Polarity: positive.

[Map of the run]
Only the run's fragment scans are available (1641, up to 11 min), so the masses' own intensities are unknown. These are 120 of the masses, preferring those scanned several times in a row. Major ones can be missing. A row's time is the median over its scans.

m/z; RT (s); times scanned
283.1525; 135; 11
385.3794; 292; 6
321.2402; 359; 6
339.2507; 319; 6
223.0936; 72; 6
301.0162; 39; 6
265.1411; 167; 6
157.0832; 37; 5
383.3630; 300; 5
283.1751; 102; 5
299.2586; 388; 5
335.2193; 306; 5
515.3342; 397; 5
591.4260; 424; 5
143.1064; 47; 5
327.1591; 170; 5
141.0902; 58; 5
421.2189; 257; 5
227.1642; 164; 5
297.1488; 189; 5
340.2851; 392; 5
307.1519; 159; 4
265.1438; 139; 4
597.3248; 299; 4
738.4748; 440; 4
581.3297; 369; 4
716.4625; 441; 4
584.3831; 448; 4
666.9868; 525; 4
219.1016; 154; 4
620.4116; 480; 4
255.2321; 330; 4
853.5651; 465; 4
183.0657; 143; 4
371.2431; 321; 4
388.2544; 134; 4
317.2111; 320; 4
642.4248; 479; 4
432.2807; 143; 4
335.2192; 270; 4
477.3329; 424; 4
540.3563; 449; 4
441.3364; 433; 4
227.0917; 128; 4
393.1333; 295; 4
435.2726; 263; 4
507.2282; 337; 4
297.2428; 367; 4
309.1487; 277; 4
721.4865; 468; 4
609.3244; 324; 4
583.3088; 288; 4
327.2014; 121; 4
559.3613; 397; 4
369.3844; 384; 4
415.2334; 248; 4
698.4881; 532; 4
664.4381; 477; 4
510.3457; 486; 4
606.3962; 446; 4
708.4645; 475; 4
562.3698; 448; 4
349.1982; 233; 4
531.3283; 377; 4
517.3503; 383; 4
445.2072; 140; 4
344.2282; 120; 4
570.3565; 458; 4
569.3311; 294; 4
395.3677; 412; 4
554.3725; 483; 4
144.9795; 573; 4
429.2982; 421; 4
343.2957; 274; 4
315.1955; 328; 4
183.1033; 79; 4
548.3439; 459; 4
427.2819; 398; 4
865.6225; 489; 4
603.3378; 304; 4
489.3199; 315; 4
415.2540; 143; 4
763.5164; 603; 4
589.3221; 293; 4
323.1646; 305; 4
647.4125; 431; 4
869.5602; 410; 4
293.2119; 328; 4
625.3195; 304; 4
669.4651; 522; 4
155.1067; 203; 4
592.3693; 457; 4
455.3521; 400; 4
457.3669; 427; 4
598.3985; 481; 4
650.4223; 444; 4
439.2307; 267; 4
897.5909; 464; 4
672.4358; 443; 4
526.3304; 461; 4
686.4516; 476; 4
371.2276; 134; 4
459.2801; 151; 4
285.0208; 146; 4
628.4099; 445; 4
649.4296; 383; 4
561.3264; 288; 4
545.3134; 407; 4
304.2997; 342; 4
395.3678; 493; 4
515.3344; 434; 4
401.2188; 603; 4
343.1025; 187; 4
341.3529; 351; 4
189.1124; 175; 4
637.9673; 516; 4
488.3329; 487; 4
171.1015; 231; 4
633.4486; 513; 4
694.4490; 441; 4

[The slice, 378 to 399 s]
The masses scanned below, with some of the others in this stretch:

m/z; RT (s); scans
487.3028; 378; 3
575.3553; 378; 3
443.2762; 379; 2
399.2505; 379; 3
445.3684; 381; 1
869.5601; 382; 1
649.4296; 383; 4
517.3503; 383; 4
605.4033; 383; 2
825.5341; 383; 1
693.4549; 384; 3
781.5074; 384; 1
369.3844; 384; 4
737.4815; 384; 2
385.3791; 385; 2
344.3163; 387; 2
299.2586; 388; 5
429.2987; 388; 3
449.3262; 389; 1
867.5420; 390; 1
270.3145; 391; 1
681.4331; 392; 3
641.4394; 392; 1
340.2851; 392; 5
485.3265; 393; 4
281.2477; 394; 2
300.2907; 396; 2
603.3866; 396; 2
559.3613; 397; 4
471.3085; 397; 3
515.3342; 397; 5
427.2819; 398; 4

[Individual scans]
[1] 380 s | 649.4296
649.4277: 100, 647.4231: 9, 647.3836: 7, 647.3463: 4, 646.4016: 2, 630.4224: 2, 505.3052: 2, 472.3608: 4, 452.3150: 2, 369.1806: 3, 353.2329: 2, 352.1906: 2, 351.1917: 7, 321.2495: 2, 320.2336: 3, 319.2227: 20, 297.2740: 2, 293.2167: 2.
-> No confident formula. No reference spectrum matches.

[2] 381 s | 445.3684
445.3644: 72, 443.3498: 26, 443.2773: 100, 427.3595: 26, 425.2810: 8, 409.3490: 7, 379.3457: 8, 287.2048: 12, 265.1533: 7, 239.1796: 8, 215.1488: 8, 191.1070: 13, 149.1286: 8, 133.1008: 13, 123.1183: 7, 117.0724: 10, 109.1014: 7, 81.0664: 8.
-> Tentative composition C29H49O3+.

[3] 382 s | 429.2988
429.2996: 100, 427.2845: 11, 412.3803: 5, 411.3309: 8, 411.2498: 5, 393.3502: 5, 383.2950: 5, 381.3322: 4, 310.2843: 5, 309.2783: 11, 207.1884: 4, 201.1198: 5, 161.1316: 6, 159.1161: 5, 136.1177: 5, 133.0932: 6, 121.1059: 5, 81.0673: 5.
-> Tentative composition C27H41O4+.

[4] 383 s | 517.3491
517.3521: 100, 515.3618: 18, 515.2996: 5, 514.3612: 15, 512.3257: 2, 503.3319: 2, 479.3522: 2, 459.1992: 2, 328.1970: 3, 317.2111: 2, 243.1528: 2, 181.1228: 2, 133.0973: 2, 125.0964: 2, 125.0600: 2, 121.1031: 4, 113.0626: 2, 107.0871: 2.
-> By mass alone: 133.0973 C5H13N2O2+, 125.0964 C8H13O+, 125.0600 C7H9O2+. No confident formula. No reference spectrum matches.

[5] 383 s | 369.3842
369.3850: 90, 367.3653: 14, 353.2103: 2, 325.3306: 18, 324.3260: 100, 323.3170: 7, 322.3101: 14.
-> Likely Stearamidopropyl dimethylamine, CCCCCCCCCCCCCCCCCC(=O)NCCCN(C)C or a close isomer (C23H48N2O, [M+H]+). Likely class: Fatty Acyls. A better scan would help confirm this.
Peak formulas, by exact mass: 324.3260 = C21H42NO+ loss of C2H7N; 369.3850 = precursor

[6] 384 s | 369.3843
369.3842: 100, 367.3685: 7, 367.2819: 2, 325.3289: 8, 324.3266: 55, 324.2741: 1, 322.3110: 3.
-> Likely Stearamidopropyl dimethylamine, CCCCCCCCCCCCCCCCCC(=O)NCCCN(C)C or a close isomer (C23H48N2O, [M+H]+).
Peak formulas, by exact mass: 324.3266 = C21H42NO+ loss of C2H7N; 369.3842 = precursor

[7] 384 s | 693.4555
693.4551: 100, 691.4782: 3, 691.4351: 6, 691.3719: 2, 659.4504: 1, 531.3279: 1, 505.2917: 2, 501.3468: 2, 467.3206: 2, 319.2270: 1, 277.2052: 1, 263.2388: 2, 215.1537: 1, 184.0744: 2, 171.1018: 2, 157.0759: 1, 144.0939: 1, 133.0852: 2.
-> By mass alone: 171.1018 C9H15O3+, 157.0759 C10H9N2+. No confident formula. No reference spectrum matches.

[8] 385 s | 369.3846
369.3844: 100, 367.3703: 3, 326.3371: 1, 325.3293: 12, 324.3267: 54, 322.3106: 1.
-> Likely Stearamidopropyl dimethylamine, CCCCCCCCCCCCCCCCCC(=O)NCCCN(C)C or a close isomer (C23H48N2O, [M+H]+).
Peak formulas, by exact mass: 324.3267 = C21H42NO+ loss of C2H7N; 369.3844 = precursor

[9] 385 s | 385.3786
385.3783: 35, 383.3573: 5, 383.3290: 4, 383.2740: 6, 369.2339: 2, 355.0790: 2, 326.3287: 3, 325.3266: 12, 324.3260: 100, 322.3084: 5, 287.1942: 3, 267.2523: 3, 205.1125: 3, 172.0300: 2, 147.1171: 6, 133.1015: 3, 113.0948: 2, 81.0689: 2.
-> By mass alone: 147.1171 C11H15+. Candidate ion formulas, none certain: C23H49N2O2+, score 0.34. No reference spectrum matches.

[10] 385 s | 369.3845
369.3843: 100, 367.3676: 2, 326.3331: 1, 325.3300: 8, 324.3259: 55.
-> Likely Stearamidopropyl dimethylamine, CCCCCCCCCCCCCCCCCC(=O)NCCCN(C)C or a close isomer (C23H48N2O, [M+H]+).
Peak formulas, by exact mass: 324.3259 = C21H42NO+ loss of C2H7N; 369.3843 = precursor

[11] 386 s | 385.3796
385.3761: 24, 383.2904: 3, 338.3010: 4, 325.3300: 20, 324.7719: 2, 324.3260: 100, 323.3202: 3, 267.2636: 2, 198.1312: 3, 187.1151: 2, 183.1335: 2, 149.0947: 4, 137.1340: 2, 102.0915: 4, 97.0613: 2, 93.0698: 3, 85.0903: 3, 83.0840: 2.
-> Candidate ion formulas, none certain: C23H49N2O2+, score 0.16. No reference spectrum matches.

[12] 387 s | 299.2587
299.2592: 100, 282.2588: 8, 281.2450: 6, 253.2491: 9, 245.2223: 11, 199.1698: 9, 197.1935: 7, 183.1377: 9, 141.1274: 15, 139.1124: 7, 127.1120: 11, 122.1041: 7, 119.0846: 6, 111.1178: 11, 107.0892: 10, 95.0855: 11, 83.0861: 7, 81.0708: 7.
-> Tentative composition C18H35O3+.

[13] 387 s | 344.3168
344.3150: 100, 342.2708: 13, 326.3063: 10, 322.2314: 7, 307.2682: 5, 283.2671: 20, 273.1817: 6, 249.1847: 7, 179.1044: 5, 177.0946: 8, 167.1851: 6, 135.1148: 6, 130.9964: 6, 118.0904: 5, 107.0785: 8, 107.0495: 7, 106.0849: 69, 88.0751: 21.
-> Ion C20H42NO3+, likely [M+H]+ of C20H41NO3; structure open.

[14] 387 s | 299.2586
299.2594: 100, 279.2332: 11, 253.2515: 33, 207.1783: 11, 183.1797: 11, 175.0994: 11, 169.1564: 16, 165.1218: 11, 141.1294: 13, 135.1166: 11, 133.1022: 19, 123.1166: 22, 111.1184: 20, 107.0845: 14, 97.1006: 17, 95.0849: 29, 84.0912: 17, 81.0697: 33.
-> Candidate ion formulas, none certain: C18H35O3+, score 0.56. Assuming C18H35O3+: fragments: 253.2515 C17H33O+, 135.1166 C10H15+, 123.1166 C9H15+, 107.0845 C8H11+, 97.1006 C7H13+, 95.0849 C7H11+, 81.0697 C6H9+. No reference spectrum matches.

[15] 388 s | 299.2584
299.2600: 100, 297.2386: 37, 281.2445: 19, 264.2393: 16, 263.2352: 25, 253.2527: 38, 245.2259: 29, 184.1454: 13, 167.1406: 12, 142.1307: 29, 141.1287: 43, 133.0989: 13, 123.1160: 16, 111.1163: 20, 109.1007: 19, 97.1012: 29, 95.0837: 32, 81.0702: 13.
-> Mass differences fit CH2O2 to 253.2527, 3 H2O to 245.2259. By mass alone: 123.1160 C9H15+, 111.1163 C8H15+, 109.1007 C8H13+, 97.1012 C7H13+, 81.0702 C6H9+. No confident formula. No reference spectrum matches.

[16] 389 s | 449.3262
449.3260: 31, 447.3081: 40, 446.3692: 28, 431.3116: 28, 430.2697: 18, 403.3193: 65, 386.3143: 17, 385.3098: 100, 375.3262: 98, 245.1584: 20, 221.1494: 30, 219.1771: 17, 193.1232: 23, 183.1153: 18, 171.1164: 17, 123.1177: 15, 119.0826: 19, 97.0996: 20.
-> Composition C27H45O5+; not identified further.

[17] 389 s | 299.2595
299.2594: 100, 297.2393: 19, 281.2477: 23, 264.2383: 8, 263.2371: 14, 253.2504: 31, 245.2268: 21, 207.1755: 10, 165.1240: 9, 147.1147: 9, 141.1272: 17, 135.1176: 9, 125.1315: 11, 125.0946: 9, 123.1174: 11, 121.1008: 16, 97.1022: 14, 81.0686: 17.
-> Mass differences fit H2O to 281.2477, 2 H2O to 263.2371, 3 H2O to 245.2268. By mass alone: 141.1272 C9H17O+. No confident formula. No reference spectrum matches.

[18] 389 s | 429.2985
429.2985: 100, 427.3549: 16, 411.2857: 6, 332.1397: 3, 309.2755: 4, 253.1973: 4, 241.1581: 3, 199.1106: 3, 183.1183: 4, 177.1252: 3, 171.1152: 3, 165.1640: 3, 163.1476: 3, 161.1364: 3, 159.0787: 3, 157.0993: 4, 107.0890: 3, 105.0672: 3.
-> By mass alone: 165.1640 C12H21+, 163.1476 C12H19+. No confident formula. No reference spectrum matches.

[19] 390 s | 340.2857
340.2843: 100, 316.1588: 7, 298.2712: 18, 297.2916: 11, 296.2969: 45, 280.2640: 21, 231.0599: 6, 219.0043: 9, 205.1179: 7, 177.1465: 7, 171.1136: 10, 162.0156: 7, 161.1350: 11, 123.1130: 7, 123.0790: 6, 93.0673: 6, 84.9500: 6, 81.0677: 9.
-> Tentative composition C20H38NO3+. A better scan would help confirm this.

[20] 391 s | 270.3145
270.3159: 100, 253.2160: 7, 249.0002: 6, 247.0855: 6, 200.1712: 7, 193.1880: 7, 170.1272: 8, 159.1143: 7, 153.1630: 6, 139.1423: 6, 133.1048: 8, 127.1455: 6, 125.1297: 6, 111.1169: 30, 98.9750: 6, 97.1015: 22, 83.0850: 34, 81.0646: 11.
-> Tentative composition C18H40N+. A better scan would help confirm this.

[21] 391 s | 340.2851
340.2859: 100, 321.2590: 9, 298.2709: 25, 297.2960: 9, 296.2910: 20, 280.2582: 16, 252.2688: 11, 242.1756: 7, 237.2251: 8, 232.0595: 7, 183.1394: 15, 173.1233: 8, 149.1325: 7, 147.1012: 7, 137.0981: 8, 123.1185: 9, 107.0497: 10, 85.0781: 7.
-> Tentative composition C20H38NO3+.

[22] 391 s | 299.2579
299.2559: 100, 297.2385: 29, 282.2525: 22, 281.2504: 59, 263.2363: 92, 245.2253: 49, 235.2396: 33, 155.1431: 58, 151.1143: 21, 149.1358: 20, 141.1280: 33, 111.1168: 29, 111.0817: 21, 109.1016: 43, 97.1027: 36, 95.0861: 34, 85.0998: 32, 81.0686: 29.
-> Composition C18H35O3+; not identified further. A better scan would help confirm this.

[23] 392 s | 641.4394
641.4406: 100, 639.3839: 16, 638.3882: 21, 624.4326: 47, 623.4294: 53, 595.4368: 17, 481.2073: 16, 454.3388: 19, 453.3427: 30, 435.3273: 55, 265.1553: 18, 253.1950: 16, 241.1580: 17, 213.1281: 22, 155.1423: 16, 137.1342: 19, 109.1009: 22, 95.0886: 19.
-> Tentative composition C39H61O7+. A better scan would help confirm this.

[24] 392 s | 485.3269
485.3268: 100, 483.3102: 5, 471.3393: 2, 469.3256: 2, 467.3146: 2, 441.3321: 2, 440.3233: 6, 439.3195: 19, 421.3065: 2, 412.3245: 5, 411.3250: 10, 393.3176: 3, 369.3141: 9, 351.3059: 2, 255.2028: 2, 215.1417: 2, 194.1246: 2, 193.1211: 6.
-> Composition C30H45O5+; not identified further.
Peak formulas, by exact mass: 193.1211 = C12H17O2+; 215.1417 = C15H19O+; 369.3141 = C26H41O+ loss of C4H4O4; 411.3250 = C28H43O2+ loss of C2H2O3; 439.3195 = C29H43O3+ loss of CH2O2; 467.3146 = C30H43O4+ loss of H2O; 485.3268 = precursor

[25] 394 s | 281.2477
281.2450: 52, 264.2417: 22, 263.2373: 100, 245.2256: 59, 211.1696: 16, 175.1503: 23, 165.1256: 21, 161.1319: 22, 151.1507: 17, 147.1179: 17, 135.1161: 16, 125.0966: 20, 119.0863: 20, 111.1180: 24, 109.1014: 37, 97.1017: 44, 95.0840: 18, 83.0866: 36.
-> Mass differences fit H2O to 263.2373, 2 H2O to 245.2256. Candidate ion formulas, none certain: C18H33O2+, score 0.85. Assuming C18H33O2+: peaks explained: 263.2373 C18H31O+, 245.2256 C18H29+, 211.1696 C13H23O2+, 135.1161 C10H15+, 125.0966 C8H13O+, 119.0863 C9H11+, 109.1014 C8H13+, 97.1017 C7H13+. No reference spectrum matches.

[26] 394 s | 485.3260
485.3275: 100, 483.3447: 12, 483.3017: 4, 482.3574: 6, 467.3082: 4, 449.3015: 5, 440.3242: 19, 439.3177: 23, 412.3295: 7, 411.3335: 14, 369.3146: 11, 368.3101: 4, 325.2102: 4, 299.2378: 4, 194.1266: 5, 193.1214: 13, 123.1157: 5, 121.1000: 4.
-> Ion C30H45O5+, likely [M+H]+ of C30H44O5; structure open.

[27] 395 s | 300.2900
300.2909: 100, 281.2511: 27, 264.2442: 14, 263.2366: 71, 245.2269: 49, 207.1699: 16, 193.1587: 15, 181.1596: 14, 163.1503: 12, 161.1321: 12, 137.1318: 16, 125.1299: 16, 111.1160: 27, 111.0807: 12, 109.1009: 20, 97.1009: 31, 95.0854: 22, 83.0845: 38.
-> Composition C18H38NO2+; not identified further. A better scan would help confirm this.

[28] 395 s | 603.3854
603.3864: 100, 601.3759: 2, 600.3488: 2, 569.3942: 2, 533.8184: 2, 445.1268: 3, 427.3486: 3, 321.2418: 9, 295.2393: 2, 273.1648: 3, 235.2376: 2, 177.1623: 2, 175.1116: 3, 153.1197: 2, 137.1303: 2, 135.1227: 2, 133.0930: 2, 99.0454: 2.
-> Tentative composition C33H56NaO8+. A better scan would help confirm this.

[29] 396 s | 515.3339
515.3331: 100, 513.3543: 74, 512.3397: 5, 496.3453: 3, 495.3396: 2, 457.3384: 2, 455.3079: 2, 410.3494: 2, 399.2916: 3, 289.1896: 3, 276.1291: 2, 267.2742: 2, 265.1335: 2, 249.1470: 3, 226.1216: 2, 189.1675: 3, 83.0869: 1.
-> Tentative composition C31H47O6+. A better scan would help confirm this.

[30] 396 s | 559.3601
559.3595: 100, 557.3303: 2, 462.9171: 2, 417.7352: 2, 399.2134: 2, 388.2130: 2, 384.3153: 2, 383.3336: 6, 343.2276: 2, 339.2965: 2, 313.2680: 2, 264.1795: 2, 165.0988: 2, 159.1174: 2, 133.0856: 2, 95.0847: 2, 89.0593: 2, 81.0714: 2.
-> By mass alone: 133.0856 C6H13O3+, 95.0847 C7H11+, 89.0593 C4H9O2+. No confident formula. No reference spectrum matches.

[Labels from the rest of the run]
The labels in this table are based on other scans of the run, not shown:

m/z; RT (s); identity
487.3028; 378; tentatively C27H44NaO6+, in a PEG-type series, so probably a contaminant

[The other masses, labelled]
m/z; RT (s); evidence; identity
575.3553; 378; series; likely an ethoxylated polymer, one of a series with steps of C2H4O
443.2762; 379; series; likely an ethoxylated polymer, one of a series with steps of C2H4O
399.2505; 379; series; likely an ethoxylated polymer, one of a series with steps of C2H4O
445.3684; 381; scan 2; tentatively C29H49O3+
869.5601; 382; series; likely an ethoxylated polymer, one of a series with steps of C2H4O
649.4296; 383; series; likely an ethoxylated polymer, one of a series with steps of C2H4O
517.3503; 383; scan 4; not assigned
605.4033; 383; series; likely an ethoxylated polymer, one of a series with steps of C2H4O
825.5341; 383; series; likely an ethoxylated polymer, one of a series with steps of C2H4O
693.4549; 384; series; likely an ethoxylated polymer, one of a series with steps of C2H4O
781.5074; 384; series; likely an ethoxylated polymer, one of a series with steps of C2H4O
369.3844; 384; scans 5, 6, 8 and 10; likely Stearamidopropyl dimethylamine or an isomer, C23H48N2O [M+H]+, usually a lab contaminant
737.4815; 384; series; likely an ethoxylated polymer, one of a series with steps of C2H4O
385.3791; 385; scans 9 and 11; not assigned
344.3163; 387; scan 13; probably C20H41NO3 [M+H]+
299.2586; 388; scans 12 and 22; tentatively C18H35O3+
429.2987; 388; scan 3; tentatively C27H41O4+
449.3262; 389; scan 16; probably C27H45O5+
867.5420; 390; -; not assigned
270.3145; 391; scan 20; tentatively C18H40N+
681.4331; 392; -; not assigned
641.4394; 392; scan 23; tentatively C39H61O7+
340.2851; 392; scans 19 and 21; tentatively C20H38NO3+
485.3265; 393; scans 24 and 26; probably C30H44O5 [M+H]+
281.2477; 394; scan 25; not assigned
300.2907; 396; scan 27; probably C18H38NO2+
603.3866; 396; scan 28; tentatively C33H56NaO8+, in a PEG-type series, so probably a contaminant
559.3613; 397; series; likely an ethoxylated polymer, one of a series with steps of C2H4O
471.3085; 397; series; likely an ethoxylated polymer, one of a series with steps of C2H4O
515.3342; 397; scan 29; tentatively C31H47O6+, in a PEG-type series, so probably a contaminant
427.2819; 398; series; likely an ethoxylated polymer, one of a series with steps of C2H4O